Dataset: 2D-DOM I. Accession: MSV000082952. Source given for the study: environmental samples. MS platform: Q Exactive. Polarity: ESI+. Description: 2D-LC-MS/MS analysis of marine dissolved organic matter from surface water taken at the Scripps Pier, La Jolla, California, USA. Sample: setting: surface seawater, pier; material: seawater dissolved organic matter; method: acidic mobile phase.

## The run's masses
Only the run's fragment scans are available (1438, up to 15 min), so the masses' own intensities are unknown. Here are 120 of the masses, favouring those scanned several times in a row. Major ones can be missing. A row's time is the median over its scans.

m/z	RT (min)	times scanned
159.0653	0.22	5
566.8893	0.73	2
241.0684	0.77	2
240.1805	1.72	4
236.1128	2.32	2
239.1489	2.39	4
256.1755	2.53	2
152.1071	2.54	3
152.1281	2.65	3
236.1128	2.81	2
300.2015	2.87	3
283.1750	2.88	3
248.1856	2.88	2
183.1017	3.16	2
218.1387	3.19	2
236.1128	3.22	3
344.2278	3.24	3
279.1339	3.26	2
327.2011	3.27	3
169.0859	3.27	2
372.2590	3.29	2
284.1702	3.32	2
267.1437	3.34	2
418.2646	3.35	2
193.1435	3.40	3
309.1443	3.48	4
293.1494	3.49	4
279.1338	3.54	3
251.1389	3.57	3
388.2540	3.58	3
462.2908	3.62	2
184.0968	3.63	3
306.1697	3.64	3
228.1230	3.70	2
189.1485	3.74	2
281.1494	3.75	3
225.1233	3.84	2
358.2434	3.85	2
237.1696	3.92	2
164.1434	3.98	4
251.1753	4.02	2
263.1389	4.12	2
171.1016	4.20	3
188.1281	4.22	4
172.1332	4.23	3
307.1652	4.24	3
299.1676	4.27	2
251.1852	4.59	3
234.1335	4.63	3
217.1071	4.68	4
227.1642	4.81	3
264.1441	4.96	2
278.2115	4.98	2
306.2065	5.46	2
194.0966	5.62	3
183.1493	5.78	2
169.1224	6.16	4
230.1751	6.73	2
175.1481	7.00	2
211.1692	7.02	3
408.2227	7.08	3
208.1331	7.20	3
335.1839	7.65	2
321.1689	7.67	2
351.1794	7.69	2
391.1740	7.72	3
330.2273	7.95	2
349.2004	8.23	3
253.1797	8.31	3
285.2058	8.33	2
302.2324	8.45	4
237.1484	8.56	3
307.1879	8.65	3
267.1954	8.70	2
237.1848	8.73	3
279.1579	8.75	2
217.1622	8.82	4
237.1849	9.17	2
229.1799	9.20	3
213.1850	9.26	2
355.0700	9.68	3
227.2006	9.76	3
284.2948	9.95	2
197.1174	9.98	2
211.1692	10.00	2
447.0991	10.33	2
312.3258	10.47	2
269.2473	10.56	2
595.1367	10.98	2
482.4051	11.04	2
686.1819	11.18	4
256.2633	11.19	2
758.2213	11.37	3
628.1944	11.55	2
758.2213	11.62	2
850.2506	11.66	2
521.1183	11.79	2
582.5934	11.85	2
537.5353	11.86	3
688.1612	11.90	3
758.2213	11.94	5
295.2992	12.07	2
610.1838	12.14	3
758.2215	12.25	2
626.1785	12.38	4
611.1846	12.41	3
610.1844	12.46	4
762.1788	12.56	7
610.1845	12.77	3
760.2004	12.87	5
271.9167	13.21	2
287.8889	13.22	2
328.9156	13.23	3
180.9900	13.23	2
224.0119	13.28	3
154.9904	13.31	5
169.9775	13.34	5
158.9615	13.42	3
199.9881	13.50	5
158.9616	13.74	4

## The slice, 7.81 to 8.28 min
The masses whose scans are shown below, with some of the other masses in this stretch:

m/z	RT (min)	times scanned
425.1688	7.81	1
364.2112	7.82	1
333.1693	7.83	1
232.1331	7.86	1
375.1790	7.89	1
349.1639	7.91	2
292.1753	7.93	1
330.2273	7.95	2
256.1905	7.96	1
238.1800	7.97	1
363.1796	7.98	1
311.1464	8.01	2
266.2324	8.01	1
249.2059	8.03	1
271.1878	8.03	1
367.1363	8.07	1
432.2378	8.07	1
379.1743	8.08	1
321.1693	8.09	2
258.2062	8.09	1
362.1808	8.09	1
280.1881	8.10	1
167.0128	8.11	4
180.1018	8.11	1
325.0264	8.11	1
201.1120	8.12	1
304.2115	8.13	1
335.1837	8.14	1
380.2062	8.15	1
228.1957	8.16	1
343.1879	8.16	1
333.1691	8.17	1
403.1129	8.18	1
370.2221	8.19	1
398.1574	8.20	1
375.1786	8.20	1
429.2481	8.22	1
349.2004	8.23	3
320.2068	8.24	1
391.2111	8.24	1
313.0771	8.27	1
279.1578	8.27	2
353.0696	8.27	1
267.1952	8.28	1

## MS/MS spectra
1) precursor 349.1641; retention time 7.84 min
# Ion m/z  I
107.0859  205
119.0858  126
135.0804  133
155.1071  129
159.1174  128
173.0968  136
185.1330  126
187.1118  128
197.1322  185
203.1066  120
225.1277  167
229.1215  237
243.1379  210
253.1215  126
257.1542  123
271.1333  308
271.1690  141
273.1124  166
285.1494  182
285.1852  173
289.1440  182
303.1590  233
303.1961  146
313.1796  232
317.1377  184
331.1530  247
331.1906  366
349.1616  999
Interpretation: Ion formula C19H25O6+; adduct and structure open. Estimated probability 1.00.
Assigned peaks: 349.1616 = C19H25O6+ precursor | 303.1590 = C18H23O4+ | 289.1440 = C17H21O4+ | 285.1494 = C18H21O3+ | 273.1124 = C16H17O4+ | 271.1690 = C18H23O2+ | 271.1333 = C17H19O3+ | 257.1542 = C17H21O2+ | 243.1379 = C16H19O2+ | 225.1277 = C16H17O+ | 203.1066 = C13H15O2+ | 197.1322 = C15H17+ | 187.1118 = C13H15O+ | 185.1330 = C14H17+ | 173.0968 = C12H13O+ | 159.1174 = C12H15+ | 155.1071 = C9H15O2+ | 135.0804 = C9H11O+ | 119.0858 = C9H11+ | 107.0859 = C8H11+

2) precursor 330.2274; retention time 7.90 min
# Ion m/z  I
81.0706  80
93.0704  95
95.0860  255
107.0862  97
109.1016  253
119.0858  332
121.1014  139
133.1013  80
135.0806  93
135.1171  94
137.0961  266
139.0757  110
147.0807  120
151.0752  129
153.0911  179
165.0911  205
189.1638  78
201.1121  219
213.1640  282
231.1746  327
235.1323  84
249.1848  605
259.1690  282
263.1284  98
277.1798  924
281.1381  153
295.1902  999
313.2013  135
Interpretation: Ion formula C17H32NO5+; adduct and structure open. Estimated probability 1.00.
Assigned peaks: 313.2013 = C17H29O5+ | 295.1902 = C17H27O4+ | 277.1798 = C17H25O3+ | 259.1690 = C17H23O2+ | 249.1848 = C16H25O2+ | 231.1746 = C16H23O+ | 213.1640 = C16H21+ | 201.1121 = C10H17O4+ | 189.1638 = C14H21+ | 165.0911 = C10H13O2+ | 153.0911 = C9H13O2+ | 151.0752 = C9H11O2+ | 147.0807 = C10H11O+ | 139.0757 = C8H11O2+ | 137.0961 = C9H13O+ | 135.1171 = C10H15+ | 135.0806 = C9H11O+ | 133.1013 = C10H13+ | 121.1014 = C9H13+ | 119.0858 = C9H11+ | 109.1016 = C8H13+ | 107.0862 = C8H11+ | 95.0860 = C7H11+ | 93.0704 = C7H9+ | 81.0706 = C6H9+

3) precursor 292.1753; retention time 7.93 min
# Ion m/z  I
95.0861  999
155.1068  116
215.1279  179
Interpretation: Ion formula C13H26NO6+; adduct and structure open. Estimated probability 1.00. Likely class: Carboxylic acids and derivatives.
Assigned peaks: 215.1279 = C11H19O4+ | 155.1068 = C9H15O2+ | 95.0861 = C7H11+

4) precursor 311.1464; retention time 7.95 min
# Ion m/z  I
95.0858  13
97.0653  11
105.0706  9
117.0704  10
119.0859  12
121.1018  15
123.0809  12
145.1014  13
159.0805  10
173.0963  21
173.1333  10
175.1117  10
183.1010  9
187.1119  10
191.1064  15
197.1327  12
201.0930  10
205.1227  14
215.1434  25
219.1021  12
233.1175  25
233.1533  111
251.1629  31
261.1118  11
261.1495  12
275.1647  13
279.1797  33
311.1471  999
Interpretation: Small ions: 173.1333 C13H17+, 145.1014 C11H13+, 123.0809 C8H11O+, 121.1018 C9H13+, 119.0859 C9H11+, 117.0704 C9H9+, 105.0706 C8H9+, 97.0653 C6H9O+, 95.0858 C7H11+.

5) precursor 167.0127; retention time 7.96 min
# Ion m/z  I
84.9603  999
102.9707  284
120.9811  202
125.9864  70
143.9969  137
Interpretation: Likely inorganic or metal-containing ion. Estimated probability 0.80.

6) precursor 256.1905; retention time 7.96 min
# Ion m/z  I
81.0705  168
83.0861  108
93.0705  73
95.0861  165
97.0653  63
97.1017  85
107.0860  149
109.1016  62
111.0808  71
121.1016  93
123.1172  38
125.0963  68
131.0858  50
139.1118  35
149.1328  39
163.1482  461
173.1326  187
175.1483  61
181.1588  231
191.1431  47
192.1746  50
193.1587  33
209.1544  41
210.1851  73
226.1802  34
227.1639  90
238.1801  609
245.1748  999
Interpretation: Ion formula C14H26NO3+; adduct and structure open. Estimated probability 1.00.
Assigned peaks: 238.1801 = C14H24NO2+ | 227.1639 = C13H23O3+ | 210.1851 = C13H24NO+ | 209.1544 = C13H21O2+ | 192.1746 = C13H22N+ | 191.1431 = C13H19O+ | 181.1588 = C12H21O+ | 175.1483 = C13H19+ | 173.1326 = C13H17+ | 163.1482 = C12H19+ | 131.0858 = C10H11+ | 125.0963 = C8H13O+ | 121.1016 = C9H13+ | 111.0808 = C7H11O+ | 109.1016 = C8H13+ | 107.0860 = C8H11+ | 97.1017 = C7H13+ | 97.0653 = C6H9O+ | 95.0861 = C7H11+ | 93.0705 = C7H9+ | 83.0861 = C6H11+ | 81.0705 = C6H9+

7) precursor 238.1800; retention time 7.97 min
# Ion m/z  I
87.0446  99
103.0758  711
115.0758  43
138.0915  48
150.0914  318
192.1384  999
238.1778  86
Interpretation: Ion C14H24NO2+, likely [M+H]+ of C14H23NO2; structure open. Estimated probability 0.72.
Assigned peaks: 192.1384 = C12H18NO+ | 150.0914 = C9H12NO+ | 138.0915 = C8H12NO+ | 115.0758 = C6H11O2+ | 103.0758 = C5H11O2+ | 87.0446 = C4H7O2+

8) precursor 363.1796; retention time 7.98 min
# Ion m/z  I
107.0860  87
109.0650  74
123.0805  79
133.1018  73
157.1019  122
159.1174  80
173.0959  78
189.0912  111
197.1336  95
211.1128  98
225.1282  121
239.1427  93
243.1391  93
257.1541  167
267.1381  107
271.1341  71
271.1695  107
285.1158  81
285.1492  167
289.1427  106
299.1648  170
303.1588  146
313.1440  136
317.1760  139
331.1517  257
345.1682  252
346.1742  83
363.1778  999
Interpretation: Neutral losses: CH2O2 to 317.1760, C2H4O2 to 303.1588, CH2O2 + H2O to 299.1648. Small ions: 159.1174 C12H15+, 157.1019 C12H13+, 133.1018 C10H13+, 123.0805 C8H11O+, 109.0650 C7H9O+, 107.0860 C8H11+.

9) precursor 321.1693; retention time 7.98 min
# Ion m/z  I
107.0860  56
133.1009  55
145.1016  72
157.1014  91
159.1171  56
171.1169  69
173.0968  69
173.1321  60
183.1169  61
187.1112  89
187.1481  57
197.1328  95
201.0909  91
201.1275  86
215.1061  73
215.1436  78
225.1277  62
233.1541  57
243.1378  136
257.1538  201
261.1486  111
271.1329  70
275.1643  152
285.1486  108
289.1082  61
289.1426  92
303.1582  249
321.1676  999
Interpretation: Neutral losses: 2 H2O to 285.1486, CH2O2 to 275.1643, C2H4O2 to 261.1486, CH2O2 + H2O to 257.1538. Small ions: 171.1169 C13H15+, 159.1171 C12H15+, 157.1014 C12H13+, 145.1016 C11H13+, 133.1009 C10H13+, 107.0860 C8H11+.

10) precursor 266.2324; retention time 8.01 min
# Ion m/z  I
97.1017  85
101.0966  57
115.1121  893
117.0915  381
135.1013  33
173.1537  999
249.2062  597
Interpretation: [M+NH4]+ of C13H28O4, probably Tri(propylene glycol) butyl ether, CCCCOCC(C)OCC(C)OCC(C)O. Estimated probability 0.71. Likely class: Organooxygen compounds.
Assigned peaks: 249.2062 = C13H29O4+ | 173.1537 = C10H21O2+ | 117.0915 = C6H13O2+ | 115.1121 = C7H15O+ | 101.0966 = C6H13O+ | 97.1017 = C7H13+
Ranked candidates for C13H28O4 [M+NH4]+: Tri(propylene glycol) butyl ether, CCCCOCC(C)OCC(C)OCC(C)O 71% | 3-[3-(3-butoxypropoxy)propoxy]propan-1-ol, CCCCOCCCOCCCOCCCO 8% | not listed 21%

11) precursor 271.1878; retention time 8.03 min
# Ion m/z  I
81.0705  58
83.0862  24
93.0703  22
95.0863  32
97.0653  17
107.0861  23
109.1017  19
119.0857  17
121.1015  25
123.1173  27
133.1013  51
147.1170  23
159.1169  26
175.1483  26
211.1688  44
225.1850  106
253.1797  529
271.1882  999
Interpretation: Elutes with scan 10, and the two masses fit one molecule, C13H28O4, as [M+NH4]+ there and [M+Na]+ here. So this ion is probably C13H28NaO4+.

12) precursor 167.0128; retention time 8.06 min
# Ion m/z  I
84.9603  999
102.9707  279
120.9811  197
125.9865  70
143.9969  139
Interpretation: Likely inorganic or metal-containing ion. Estimated probability 0.80.

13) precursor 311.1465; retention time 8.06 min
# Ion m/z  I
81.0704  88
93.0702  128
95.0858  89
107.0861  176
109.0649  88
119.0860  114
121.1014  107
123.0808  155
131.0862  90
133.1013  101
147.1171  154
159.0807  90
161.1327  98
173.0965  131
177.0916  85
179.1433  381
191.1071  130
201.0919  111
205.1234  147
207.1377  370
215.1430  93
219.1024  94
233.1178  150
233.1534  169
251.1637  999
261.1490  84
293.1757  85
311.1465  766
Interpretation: Tentative composition C14H24NaO6+. The call may need more than this one scan. Estimated probability 0.61.
Assigned peaks: 311.1465 = C14H24NaO6+ precursor | 233.1178 = C14H17O3+ | 219.1024 = C13H15O3+ | 207.1377 = C13H19O2+ | 205.1234 = C13H17O2+ | 201.0919 = C13H13O2+ | 191.1071 = C12H15O2+ | 179.1433 = C12H19O+ | 177.0916 = C11H13O2+ | 173.0965 = C12H13O+ | 161.1327 = C12H17+ | 159.0807 = C11H11O+ | 147.1171 = C11H15+ | 133.1013 = C10H13+ | 131.0862 = C10H11+ | 123.0808 = C8H11O+ | 121.1014 = C9H13+ | 119.0860 = C9H11+ | 109.0649 = C7H9O+ | 107.0861 = C8H11+ | 95.0858 = C7H11+ | 93.0702 = C7H9+ | 81.0704 = C6H9+

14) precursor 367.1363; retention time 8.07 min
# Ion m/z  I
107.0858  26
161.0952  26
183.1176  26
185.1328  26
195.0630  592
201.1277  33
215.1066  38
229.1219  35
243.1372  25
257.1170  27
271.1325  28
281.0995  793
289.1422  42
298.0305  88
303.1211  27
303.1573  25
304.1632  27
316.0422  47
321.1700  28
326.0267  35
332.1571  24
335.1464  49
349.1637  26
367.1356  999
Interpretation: Ion formula C16H24NaO8+; adduct and structure open. Estimated probability 0.99.
Assigned peaks: 367.1356 = C16H24NaO8+ precursor | 289.1422 = C15H22NaO4+ | 281.0995 = C12H18NaO6+ | 229.1219 = C15H17O2+ | 215.1066 = C14H15O2+ | 201.1277 = C14H17O+ | 195.0630 = C8H12NaO4+

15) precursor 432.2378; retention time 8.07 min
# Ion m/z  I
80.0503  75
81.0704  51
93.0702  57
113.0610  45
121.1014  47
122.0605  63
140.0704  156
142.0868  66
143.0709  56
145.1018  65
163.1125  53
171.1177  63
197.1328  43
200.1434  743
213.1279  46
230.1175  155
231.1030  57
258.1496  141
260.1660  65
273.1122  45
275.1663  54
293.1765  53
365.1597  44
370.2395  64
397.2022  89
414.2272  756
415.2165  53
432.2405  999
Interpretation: Ion formula C24H34NO6+; adduct and structure open. Estimated probability 0.91.
Assigned peaks: 432.2405 = C24H34NO6+ precursor | 414.2272 = C24H32NO5+ | 397.2022 = C24H29O5+ | 370.2395 = C23H32NO3+ | 273.1122 = C16H17O4+ | 260.1660 = C16H22NO2+ | 258.1496 = C16H20NO2+ | 231.1030 = C14H15O3+ | 230.1175 = C14H16NO2+ | 213.1279 = C15H17O+ | 200.1434 = C14H18N+ | 197.1328 = C15H17+ | 171.1177 = C13H15+ | 163.1125 = C11H15O+ | 145.1018 = C11H13+ | 143.0709 = C7H11O3+ | 142.0868 = C7H12NO2+ | 140.0704 = C7H10NO2+ | 122.0605 = C7H8NO+ | 121.1014 = C9H13+ | 93.0702 = C7H9+ | 81.0704 = C6H9+ | 80.0503 = C5H6N+

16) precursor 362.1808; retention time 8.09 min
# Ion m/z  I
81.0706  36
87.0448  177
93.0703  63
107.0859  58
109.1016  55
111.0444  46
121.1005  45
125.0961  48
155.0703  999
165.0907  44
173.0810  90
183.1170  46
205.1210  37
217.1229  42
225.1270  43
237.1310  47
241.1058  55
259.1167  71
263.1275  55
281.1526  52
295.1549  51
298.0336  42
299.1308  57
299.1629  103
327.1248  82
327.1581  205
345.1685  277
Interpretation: Tentatively CC1CC(=O)OC(C)CC(=O)OC(C)CC(=O)OC(C)CC(=O)O1 or a related isomer (C16H24O8, [M+NH4]+). Estimated probability 0.50.
Assigned peaks: 263.1275 = C15H19O4+ | 217.1229 = C14H17O2+ | 183.1170 = C14H15+ | 173.0810 = C8H13O4+ | 165.0907 = C10H13O2+ | 155.0703 = C8H11O3+ | 125.0961 = C8H13O+ | 121.1005 = C9H13+ | 111.0444 = C6H7O2+ | 109.1016 = C8H13+ | 107.0859 = C8H11+ | 93.0703 = C7H9+ | 87.0448 = C4H7O2+
Ranked candidates for C16H24O8 [M+NH4]+: CC1CC(=O)OC(C)CC(=O)OC(C)CC(=O)OC(C)CC(=O)O1 34% | not listed 66%

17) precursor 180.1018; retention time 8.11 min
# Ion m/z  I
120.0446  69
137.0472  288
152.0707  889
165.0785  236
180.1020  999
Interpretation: [M+H]+ of C10H13NO2; best candidate, uncertain: ethyl 4-(methylamino)benzoate, CCOC(=O)c1ccc(NC)cc1. Estimated probability 0.54. Likely class: Benzene and substituted derivatives.
Assigned peaks: 180.1020 = C10H14NO2+ precursor | 165.0785 = C9H11NO2+• | 152.0707 = C8H10NO2+ | 137.0472 = C7H7NO2+• | 120.0446 = C7H6NO+
Ranked candidates for C10H13NO2 [M+H]+: ethyl 4-(methylamino)benzoate, CCOC(=O)c1ccc(NC)cc1 54% | not listed 46%

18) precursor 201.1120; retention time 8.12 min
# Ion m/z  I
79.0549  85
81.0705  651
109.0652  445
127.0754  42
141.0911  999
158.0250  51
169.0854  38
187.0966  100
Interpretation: Ion formula C10H17O4+; adduct and structure open. Estimated probability 1.00.
Assigned peaks: 187.0966 = C9H15O4+ | 141.0911 = C8H13O2+ | 127.0754 = C7H11O2+ | 109.0652 = C7H9O+ | 81.0705 = C6H9+ | 79.0549 = C6H7+

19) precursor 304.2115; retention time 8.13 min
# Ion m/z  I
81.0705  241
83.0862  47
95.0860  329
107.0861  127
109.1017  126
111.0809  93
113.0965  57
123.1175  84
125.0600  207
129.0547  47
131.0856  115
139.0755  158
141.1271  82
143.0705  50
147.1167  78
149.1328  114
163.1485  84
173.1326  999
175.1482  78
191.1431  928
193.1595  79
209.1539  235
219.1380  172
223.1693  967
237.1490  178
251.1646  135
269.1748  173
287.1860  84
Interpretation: Ion formula C15H30NO5+; adduct and structure open. Estimated probability 1.00.
Assigned peaks: 287.1860 = C15H27O5+ | 269.1748 = C15H25O4+ | 251.1646 = C15H23O3+ | 237.1490 = C14H21O3+ | 223.1693 = C14H23O2+ | 219.1380 = C14H19O2+ | 209.1539 = C13H21O2+ | 193.1595 = C13H21O+ | 191.1431 = C13H19O+ | 175.1482 = C13H19+ | 173.1326 = C13H17+ | 163.1485 = C12H19+ | 149.1328 = C11H17+ | 147.1167 = C11H15+ | 143.0705 = C7H11O3+ | 141.1271 = C9H17O+ | 139.0755 = C8H11O2+ | 131.0856 = C10H11+ | 129.0547 = C6H9O3+ | 125.0600 = C7H9O2+ | 123.1175 = C9H15+ | 113.0965 = C7H13O+ | 111.0809 = C7H11O+ | 109.1017 = C8H13+ | 107.0861 = C8H11+ | 95.0860 = C7H11+ | 83.0862 = C6H11+ | 81.0705 = C6H9+

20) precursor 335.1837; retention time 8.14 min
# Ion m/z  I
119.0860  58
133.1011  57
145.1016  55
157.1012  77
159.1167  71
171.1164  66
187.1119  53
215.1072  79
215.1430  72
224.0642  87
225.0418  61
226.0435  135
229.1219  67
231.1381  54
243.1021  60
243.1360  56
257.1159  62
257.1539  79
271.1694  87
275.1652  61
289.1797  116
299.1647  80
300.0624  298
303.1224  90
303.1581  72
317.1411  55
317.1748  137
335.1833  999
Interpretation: Neutral losses: H2O to 317.1748, CH4O to 303.1581, CH2O2 to 289.1797, CH2O2 + H2O to 271.1694. Small ions: 159.1167 C12H15+, 157.1012 C12H13+, 145.1016 C11H13+, 133.1011 C10H13+, 119.0860 C9H11+.

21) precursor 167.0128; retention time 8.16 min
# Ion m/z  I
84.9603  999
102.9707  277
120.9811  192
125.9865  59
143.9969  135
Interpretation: Likely inorganic or metal-containing ion. Estimated probability 0.80.

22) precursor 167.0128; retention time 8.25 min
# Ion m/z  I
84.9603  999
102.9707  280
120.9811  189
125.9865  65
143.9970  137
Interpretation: Likely inorganic or metal-containing ion. Estimated probability 0.80.

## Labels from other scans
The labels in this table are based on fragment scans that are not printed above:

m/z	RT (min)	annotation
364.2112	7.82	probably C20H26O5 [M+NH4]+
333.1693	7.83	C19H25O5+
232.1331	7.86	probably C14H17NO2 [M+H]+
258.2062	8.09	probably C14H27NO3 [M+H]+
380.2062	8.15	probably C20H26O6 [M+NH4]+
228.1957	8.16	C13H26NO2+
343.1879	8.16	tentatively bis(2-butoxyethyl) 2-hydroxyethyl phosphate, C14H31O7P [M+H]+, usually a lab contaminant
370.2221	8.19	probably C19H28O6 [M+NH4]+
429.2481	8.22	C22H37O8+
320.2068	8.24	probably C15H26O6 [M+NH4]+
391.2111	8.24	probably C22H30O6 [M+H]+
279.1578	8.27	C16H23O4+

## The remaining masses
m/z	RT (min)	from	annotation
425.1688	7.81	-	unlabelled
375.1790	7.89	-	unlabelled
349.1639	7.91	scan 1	C19H25O6+
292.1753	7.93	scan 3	C13H26NO6+
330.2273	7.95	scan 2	C17H32NO5+
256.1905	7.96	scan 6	C14H26NO3+
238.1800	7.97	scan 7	probably C14H23NO2 [M+H]+
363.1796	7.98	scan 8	unlabelled
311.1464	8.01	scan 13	tentatively C14H24NaO6+
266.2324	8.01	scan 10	likely Tri(propylene glycol) butyl ether, C13H28O4 [M+NH4]+, usually a lab contaminant
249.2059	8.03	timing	probably [M+H]+ of the molecule that gives 266.2324 (likely Tri(propylene glycol) butyl ether), usually a lab contaminant
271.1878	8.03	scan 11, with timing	probably [M+Na]+ of the molecule that gives 266.2324 (likely Tri(propylene glycol) butyl ether), usually a lab contaminant
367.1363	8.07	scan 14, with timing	probably [M+Na]+ of the molecule that gives 362.1808 (tentatively CC1CC(=O)OC(C)CC(=O)OC(C)CC(=O)OC(C)CC(=O)O1 or an isomer)
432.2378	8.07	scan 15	C24H34NO6+
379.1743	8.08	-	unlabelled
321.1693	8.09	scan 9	unlabelled
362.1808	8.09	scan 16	tentatively CC1CC(=O)OC(C)CC(=O)OC(C)CC(=O)OC(C)CC(=O)O1 or an isomer, C16H24O8 [M+NH4]+
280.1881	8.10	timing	probably [M+Na]+ of the molecule that gives 258.2062 (C14H27NO3)
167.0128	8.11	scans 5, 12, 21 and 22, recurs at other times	probably an inorganic or metal-containing ion (perhaps background, or a peak's tail)
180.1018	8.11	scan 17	tentatively ethyl 4-(methylamino)benzoate, C10H13NO2 [M+H]+
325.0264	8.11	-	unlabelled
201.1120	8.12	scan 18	C10H17O4+
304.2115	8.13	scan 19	C15H30NO5+
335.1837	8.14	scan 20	unlabelled
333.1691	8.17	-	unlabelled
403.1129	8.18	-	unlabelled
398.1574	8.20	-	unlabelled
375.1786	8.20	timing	probably [M+Na]+ of the molecule that gives 370.2221 (C19H28O6)
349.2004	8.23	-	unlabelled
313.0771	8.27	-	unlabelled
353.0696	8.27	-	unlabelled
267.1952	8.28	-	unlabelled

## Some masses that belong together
- At 8.01 min, 3 masses probably come from one molecule, likely Tri(propylene glycol) butyl ether (C13H28O4), usually a lab contaminant: 266.2324 [M+NH4]+, 249.2059 [M+H]+ and 271.1878 [M+Na]+.
- At 8.09 min, 2 masses probably come from one molecule, C14H27NO3: 258.2062 [M+H]+ and 280.1881 [M+Na]+.
- At 8.09 min, 2 masses probably come from one molecule, tentatively CC1CC(=O)OC(C)CC(=O)OC(C)CC(=O)OC(C)CC(=O)O1 or an isomer (C16H24O8): 362.1808 [M+NH4]+ and 367.1363 [M+Na]+.
- At 8.19 min, 2 masses probably come from one molecule, C19H28O6: 370.2221 [M+NH4]+ and 375.1786 [M+Na]+.